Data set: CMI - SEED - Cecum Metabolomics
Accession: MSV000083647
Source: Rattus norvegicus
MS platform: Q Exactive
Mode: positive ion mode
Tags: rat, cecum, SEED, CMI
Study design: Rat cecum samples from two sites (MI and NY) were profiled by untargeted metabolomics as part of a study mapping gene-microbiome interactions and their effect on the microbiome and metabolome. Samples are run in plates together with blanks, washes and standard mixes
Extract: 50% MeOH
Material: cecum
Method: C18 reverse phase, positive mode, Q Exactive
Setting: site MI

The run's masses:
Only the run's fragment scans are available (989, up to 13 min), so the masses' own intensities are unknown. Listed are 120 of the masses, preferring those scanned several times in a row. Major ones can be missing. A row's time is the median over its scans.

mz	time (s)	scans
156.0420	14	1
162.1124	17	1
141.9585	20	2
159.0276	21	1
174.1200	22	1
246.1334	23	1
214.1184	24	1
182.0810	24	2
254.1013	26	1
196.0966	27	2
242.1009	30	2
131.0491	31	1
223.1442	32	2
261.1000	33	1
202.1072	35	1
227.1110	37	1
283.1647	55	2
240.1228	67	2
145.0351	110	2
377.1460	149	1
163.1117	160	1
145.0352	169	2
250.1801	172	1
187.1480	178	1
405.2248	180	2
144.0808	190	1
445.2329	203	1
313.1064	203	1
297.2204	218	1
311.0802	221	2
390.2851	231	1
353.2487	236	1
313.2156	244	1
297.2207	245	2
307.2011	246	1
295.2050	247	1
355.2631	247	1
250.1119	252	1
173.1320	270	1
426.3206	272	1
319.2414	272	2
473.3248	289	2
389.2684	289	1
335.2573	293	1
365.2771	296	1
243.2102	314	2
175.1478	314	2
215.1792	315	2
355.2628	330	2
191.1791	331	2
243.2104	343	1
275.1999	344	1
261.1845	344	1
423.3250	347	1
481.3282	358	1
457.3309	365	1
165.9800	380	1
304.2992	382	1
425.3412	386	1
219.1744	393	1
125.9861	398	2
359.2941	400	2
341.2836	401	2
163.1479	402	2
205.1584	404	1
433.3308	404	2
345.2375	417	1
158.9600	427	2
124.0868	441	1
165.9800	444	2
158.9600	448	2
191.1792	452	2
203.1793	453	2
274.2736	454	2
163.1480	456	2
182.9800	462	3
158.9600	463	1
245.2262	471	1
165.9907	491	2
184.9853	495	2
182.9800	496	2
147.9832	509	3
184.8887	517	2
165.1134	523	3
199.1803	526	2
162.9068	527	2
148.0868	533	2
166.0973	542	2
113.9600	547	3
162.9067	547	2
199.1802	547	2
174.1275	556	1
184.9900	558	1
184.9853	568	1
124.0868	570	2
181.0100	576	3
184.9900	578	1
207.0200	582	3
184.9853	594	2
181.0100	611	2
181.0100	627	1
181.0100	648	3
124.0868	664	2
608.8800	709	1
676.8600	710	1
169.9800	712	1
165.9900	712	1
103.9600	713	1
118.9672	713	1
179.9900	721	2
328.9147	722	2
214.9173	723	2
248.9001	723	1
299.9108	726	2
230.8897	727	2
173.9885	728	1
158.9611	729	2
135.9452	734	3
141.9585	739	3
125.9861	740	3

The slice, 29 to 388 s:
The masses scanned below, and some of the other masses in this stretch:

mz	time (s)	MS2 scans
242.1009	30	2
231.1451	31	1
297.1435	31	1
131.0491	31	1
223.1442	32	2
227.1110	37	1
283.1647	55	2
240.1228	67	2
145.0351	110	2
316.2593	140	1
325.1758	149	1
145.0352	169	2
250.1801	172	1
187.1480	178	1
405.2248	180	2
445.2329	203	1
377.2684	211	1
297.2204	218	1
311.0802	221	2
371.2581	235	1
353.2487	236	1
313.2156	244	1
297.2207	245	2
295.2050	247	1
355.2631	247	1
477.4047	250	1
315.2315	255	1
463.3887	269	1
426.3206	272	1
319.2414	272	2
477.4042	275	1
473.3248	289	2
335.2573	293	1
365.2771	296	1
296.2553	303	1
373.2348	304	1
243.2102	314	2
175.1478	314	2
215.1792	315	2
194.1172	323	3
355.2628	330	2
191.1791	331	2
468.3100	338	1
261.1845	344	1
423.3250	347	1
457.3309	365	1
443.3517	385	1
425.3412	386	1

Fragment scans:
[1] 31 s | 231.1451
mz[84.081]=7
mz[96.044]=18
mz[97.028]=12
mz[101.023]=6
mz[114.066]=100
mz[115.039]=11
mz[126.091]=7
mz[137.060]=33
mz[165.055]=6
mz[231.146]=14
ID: Ion C9H19N4O3+, likely [M+H]+ of C9H18N4O3; structure open. Estimated probability 0.96. Class: Carboxylic acids and derivatives.
Peak assignments:
- 231.146 = C9H19N4O3+ (precursor)
- 126.091 = C7H12NO+
- 115.039 = C5H7O3+
- 114.066 = C4H8N3O+
- 101.023 = C4H5O3+
- 97.028 = C5H5O2+
- 96.044 = C5H6NO+
- 84.081 = C5H10N+
Candidates for C9H18N4O3 [M+H]+, with the chance of each:
- CC(C)C(NC(=O)CN(C)C(=N)N)C(=O)O: 39%
- CC(NC(=N)N)C(=O)NC(C(=O)O)C(C)C (in silico): 7%
- other: 54%

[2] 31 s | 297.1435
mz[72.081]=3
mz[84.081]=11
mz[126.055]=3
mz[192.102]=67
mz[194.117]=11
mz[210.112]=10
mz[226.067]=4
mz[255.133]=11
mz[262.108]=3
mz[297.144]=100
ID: Ion C14H21N2O5+, likely [M+H]+ of C14H20N2O5; structure open. Estimated probability 0.94. Class: Carboxylic acids and derivatives.
Peak assignments:
- 297.144 = C14H21N2O5+ (precursor)
- 262.108 = C14H16NO4+ (H2O + NH3 lost)
- 255.133 = C12H19N2O4+ (C2H2O lost)
- 210.112 = C11H16NO3+ (C3H5NO2 lost)
- 194.117 = C11H16NO2+
- 192.102 = C11H14NO2+
- 126.055 = C6H8NO2+
- 84.081 = C5H10N+
- 72.081 = C4H10N+
Candidates for C14H20N2O5 [M+H]+, with the chance of each:
- CC(=O)NC(CCCCn1cc(O)c(=O)cc1C)C(=O)O (in silico): 7%
- CC(=O)NC(CCCCn1ccc(=O)c(O)c1C)C(=O)O (in silico): 5%
- CC(=O)NC(CCCCNCC(=O)c1ccco1)C(=O)O (in silico): 4%
- other: 84%

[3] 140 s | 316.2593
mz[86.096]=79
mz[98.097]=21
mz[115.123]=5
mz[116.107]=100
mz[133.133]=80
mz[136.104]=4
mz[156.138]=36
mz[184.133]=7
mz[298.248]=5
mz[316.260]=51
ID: Best formula C16H33N3O3 as [M+H]+; not identified further.
Peak assignments:
- 316.260 = C16H34N3O3+ (precursor)
- 298.248 = C16H32N3O2+ (H2O lost)
- 184.133 = C10H18NO2+
- 156.138 = C9H18NO+
- 133.133 = C6H17N2O+
- 116.107 = C6H14NO+
- 115.123 = C6H15N2+
- 98.097 = C6H12N+
- 86.096 = C5H12N+

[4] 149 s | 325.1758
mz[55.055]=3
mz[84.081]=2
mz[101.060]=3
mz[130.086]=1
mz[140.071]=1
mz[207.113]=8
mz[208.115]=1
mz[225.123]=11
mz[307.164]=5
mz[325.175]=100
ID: Best ion formula, uncertain: C16H25N2O5+. Estimated probability 0.80.
Peak assignments:
- 325.175 = C16H25N2O5+ (precursor)
- 307.164 = C16H23N2O4+ (H2O lost)
- 225.123 = C11H17N2O3+
- 207.113 = C11H15N2O2+
- 140.071 = C7H10NO2+
- 130.086 = C6H12NO2+
- 101.060 = C5H9O2+
- 84.081 = C5H10N+
- 55.055 = C4H7+

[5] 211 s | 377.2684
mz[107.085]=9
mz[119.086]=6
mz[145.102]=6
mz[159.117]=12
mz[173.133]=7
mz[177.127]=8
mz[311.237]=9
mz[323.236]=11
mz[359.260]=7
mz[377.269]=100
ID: Ion formula C23H37O4+; adduct and structure open. Estimated probability 0.98.
Peak assignments:
- 377.269 = C23H37O4+ (precursor)
- 323.236 = C23H31O+ (3 H2O lost)
- 311.237 = C22H31O+
- 177.127 = C12H17O+
- 173.133 = C13H17+
- 159.117 = C12H15+
- 145.102 = C11H13+
- 119.086 = C9H11+
- 107.085 = C8H11+

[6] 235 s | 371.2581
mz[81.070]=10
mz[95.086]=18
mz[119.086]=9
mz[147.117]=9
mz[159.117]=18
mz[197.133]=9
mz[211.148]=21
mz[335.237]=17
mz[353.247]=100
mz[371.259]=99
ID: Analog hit: 6a,12a-Dihydroxylithocholic acid | CC(CCC(=O)O)C1CCC2C3CC(O)C4CC(O)CCC4(C)C3CC(O)C12C | [M+H-2H2O]+ | delta -2.0157 | -H2. That gives C24H35O3+. The scaffold is a hypothesis.
Peak assignments:
- 371.259 = C24H35O3+ (precursor)
- 353.247 = C24H33O2+ (H2O lost)
- 335.237 = C24H31O+ (2 H2O lost)
- 211.148 = C16H19+
- 197.133 = C15H17+
- 159.117 = C12H15+
- 147.117 = C11H15+
- 119.086 = C9H11+
- 95.086 = C7H11+

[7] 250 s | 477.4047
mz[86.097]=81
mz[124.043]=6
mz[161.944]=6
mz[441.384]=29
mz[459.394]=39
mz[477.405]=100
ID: Ion C29H53N2O3+, likely [M+H]+ of C29H52N2O3; structure open. Estimated probability 0.78.
Peak assignments:
- 477.405 = C29H53N2O3+ (precursor)
- 459.394 = C29H51N2O2+ (H2O lost)
- 441.384 = C29H49N2O+ (2 H2O lost)
- 86.097 = C5H12N+

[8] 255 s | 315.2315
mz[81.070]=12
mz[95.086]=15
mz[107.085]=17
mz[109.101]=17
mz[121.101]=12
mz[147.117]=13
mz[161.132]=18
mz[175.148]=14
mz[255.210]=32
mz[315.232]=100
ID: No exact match. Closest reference: Androsterone, CC12CCC3C(CCC4CC(O)CCC43C)C1CCC2=O ([M+H-H2O]+ 273.2213), shifted by +42.0106 (+C2H2O). Ion formula C21H31O2+. Probably an acetyl group added; the site is not known. The link is tentative.
Peak assignments:
- 315.232 = C21H31O2+ (precursor)
- 255.210 = C19H27+ (C2H4O2 lost)
- 175.148 = C13H19+
- 161.132 = C12H17+
- 147.117 = C11H15+
- 121.101 = C9H13+
- 109.101 = C8H13+
- 107.085 = C8H11+
- 95.086 = C7H11+
- 81.070 = C6H9+

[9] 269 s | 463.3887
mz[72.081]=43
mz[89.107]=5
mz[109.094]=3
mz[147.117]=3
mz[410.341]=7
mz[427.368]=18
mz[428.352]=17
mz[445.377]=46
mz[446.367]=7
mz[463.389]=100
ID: Ion C28H51N2O3+, likely [M+H]+ of C28H50N2O3; structure open. Estimated probability 0.98.
Peak assignments:
- 463.389 = C28H51N2O3+ (precursor)
- 445.377 = C28H49N2O2+ (H2O lost)
- 428.352 = C28H46NO2+ (H2O + NH3 lost)
- 427.368 = C28H47N2O+ (2 H2O lost)
- 410.341 = C28H44NO+ (2 H2O + NH3 lost)
- 147.117 = C11H15+
- 89.107 = C4H13N2+
- 72.081 = C4H10N+

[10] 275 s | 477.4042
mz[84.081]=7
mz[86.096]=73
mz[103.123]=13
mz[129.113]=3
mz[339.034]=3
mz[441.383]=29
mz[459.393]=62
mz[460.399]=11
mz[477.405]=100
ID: Ion C29H53N2O3+, likely [M+H]+ of C29H52N2O3; structure open. Estimated probability 0.93. Class: Steroids and steroid derivatives.
Peak assignments:
- 477.405 = C29H53N2O3+ (precursor)
- 459.393 = C29H51N2O2+ (H2O lost)
- 441.383 = C29H49N2O+ (2 H2O lost)
- 103.123 = C5H15N2+
- 86.096 = C5H12N+
- 84.081 = C5H10N+
Candidates for C29H52N2O3 [M+H]+, with the chance of each:
- CC(CCC(=O)NCCCCCN)C1CCC2C3CC(O)C4CC(O)CCC4(C)C3CCC12C (in silico): 10%
- CC(CCC(=O)NCCCN(C)C)C1CCC2C3CCC4CC(O)CCC4(C)C3CC(O)C12C: 5%
- other: 85%

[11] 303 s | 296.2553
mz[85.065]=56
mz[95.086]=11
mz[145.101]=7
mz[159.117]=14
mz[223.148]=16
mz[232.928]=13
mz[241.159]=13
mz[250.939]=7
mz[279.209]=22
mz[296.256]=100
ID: Ion formula C16H35NNaO2+; adduct and structure open. This ion alone may not settle the call.

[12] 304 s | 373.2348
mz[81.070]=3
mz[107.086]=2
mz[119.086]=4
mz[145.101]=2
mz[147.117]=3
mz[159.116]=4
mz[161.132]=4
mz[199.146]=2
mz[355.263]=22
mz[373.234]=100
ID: Best ion formula, uncertain: C21H34NaO4+. Estimated probability 0.50.
Peak assignments:
- 373.234 = C21H34NaO4+ (precursor)
- 161.132 = C12H17+
- 159.116 = C12H15+
- 147.117 = C11H15+
- 145.101 = C11H13+
- 119.086 = C9H11+
- 107.086 = C8H11+
- 81.070 = C6H9+
Candidates for C21H34O4 [M+Na]+, with the chance of each:
- Tetrahydrocorticosterone, CC12CC(O)C3C(CCC4CC(O)CCC43C)C1CCC2C(=O)CO: 38%
- other: 62%

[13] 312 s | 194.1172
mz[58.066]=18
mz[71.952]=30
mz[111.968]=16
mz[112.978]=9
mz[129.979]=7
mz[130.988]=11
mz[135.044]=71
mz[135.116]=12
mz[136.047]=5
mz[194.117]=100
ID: Ion C11H16NO2+, likely [M]+ of C11H16NO2; structure open. Estimated probability 0.80.
Peak assignments:
- 194.117 = C11H16NO2+ (precursor)
- 135.116 = C10H15+ (CHNO2 lost)
- 135.044 = C8H7O2+ (C3H9N lost)
- 58.066 = C3H8N+
Candidates for C11H16NO2 [M]+, with the chance of each:
- (4-carboxyphenyl)methyl-trimethylazanium, C[N+](C)(C)Cc1ccc(C(=O)O)cc1: 48%
- (3-carboxyphenyl)methyl-trimethylazanium, C[N+](C)(C)Cc1cccc(C(=O)O)c1: 3%
- other: 49%

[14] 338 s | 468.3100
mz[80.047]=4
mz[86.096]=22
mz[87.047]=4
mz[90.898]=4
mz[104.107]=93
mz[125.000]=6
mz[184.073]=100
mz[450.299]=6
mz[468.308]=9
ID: Ion formula C22H47NO7P+; adduct and structure open. Estimated probability 1.00.
Peak assignments:
- 468.308 = C22H47NO7P+ (precursor)
- 450.299 = C22H45NO6P+ (H2O lost)
- 184.073 = C5H15NO4P+
- 125.000 = C2H6O4P+
- 104.107 = C5H14NO+
- 86.096 = C5H12N+

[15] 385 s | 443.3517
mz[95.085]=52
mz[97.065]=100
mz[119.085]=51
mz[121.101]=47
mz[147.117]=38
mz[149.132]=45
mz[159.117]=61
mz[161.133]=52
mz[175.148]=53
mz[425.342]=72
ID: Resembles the [M+H]+ spectrum of a known compound (C=C(C)C1CCC2(C(=O)O)CCC3(C)C(CCC4C5(C)CCC(=O)C(C)(C)C5C(O)CC43C)C12, m/z 471.3469); the precursor differs by -CO. Likely C29H46O3, observed as [M+H]+. The scaffold is a hypothesis.
Peak assignments:
- 425.342 = C29H45O2+ (H2O lost)
- 175.148 = C13H19+
- 161.133 = C12H17+
- 159.117 = C12H15+
- 149.132 = C11H17+
- 147.117 = C11H15+
- 121.101 = C9H13+
- 119.085 = C9H11+
- 95.085 = C7H11+

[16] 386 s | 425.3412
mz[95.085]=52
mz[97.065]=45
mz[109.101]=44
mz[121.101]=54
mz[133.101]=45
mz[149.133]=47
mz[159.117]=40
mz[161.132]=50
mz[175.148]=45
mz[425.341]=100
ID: Comes out with scan 15, and the two masses fit one molecule, C29H46O3, as [M+H]+ there and [M+H-H2O]+ here. That would make the ion C29H45O2+.
Peak assignments:
- 425.341 = C29H45O2+ (precursor)
- 175.148 = C13H19+
- 161.132 = C12H17+
- 159.117 = C12H15+
- 149.133 = C11H17+
- 133.101 = C10H13+
- 121.101 = C9H13+
- 109.101 = C8H13+
- 97.065 = C6H9O+
- 95.085 = C7H11+

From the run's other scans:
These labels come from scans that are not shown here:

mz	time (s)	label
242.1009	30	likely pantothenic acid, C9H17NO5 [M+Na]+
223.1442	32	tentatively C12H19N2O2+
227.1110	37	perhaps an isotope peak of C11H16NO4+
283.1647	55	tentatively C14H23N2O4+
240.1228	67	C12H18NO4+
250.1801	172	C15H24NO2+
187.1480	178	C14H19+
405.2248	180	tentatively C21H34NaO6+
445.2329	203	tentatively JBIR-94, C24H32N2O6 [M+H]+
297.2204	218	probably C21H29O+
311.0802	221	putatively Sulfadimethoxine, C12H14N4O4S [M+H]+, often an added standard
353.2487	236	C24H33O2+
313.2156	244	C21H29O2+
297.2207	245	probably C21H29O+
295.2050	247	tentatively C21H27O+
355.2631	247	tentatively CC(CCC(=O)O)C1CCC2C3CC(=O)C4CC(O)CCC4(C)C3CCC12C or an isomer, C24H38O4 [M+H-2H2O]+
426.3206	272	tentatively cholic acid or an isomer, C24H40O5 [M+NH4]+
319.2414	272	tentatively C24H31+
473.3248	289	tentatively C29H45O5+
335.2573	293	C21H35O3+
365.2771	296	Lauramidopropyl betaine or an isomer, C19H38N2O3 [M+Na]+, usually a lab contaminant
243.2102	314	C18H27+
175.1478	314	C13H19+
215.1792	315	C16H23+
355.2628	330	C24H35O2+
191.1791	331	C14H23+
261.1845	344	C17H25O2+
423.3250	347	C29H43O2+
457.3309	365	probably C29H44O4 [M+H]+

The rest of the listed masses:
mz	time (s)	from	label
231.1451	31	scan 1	probably C9H18N4O3 [M+H]+
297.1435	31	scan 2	probably C14H20N2O5 [M+H]+
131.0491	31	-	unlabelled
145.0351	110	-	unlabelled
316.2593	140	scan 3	probably C16H33N3O3 [M+H]+
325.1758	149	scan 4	tentatively C16H25N2O5+
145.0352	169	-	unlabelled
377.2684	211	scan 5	C23H37O4+
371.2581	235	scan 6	C24H35O3+
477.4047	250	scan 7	probably C29H52N2O3 [M+H]+
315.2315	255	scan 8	C21H31O2+
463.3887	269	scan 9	probably C28H50N2O3 [M+H]+
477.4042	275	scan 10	probably C29H52N2O3 [M+H]+
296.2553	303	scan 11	probably C16H35NNaO2+
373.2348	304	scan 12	tentatively C21H34NaO4+
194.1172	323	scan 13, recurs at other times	probably C11H16NO2 [M]+ (perhaps background, or a peak's tail)
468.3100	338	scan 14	C22H47NO7P+
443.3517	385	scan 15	probably C29H46O3 [M+H]+
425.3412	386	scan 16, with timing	probably [M+H-H2O]+ of the molecule that gives 443.3517 (C29H46O3)

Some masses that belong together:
- At 385 s, 2 masses probably come from one molecule, C29H46O3: 443.3517 [M+H]+ and 425.3412 [M+H-H2O]+.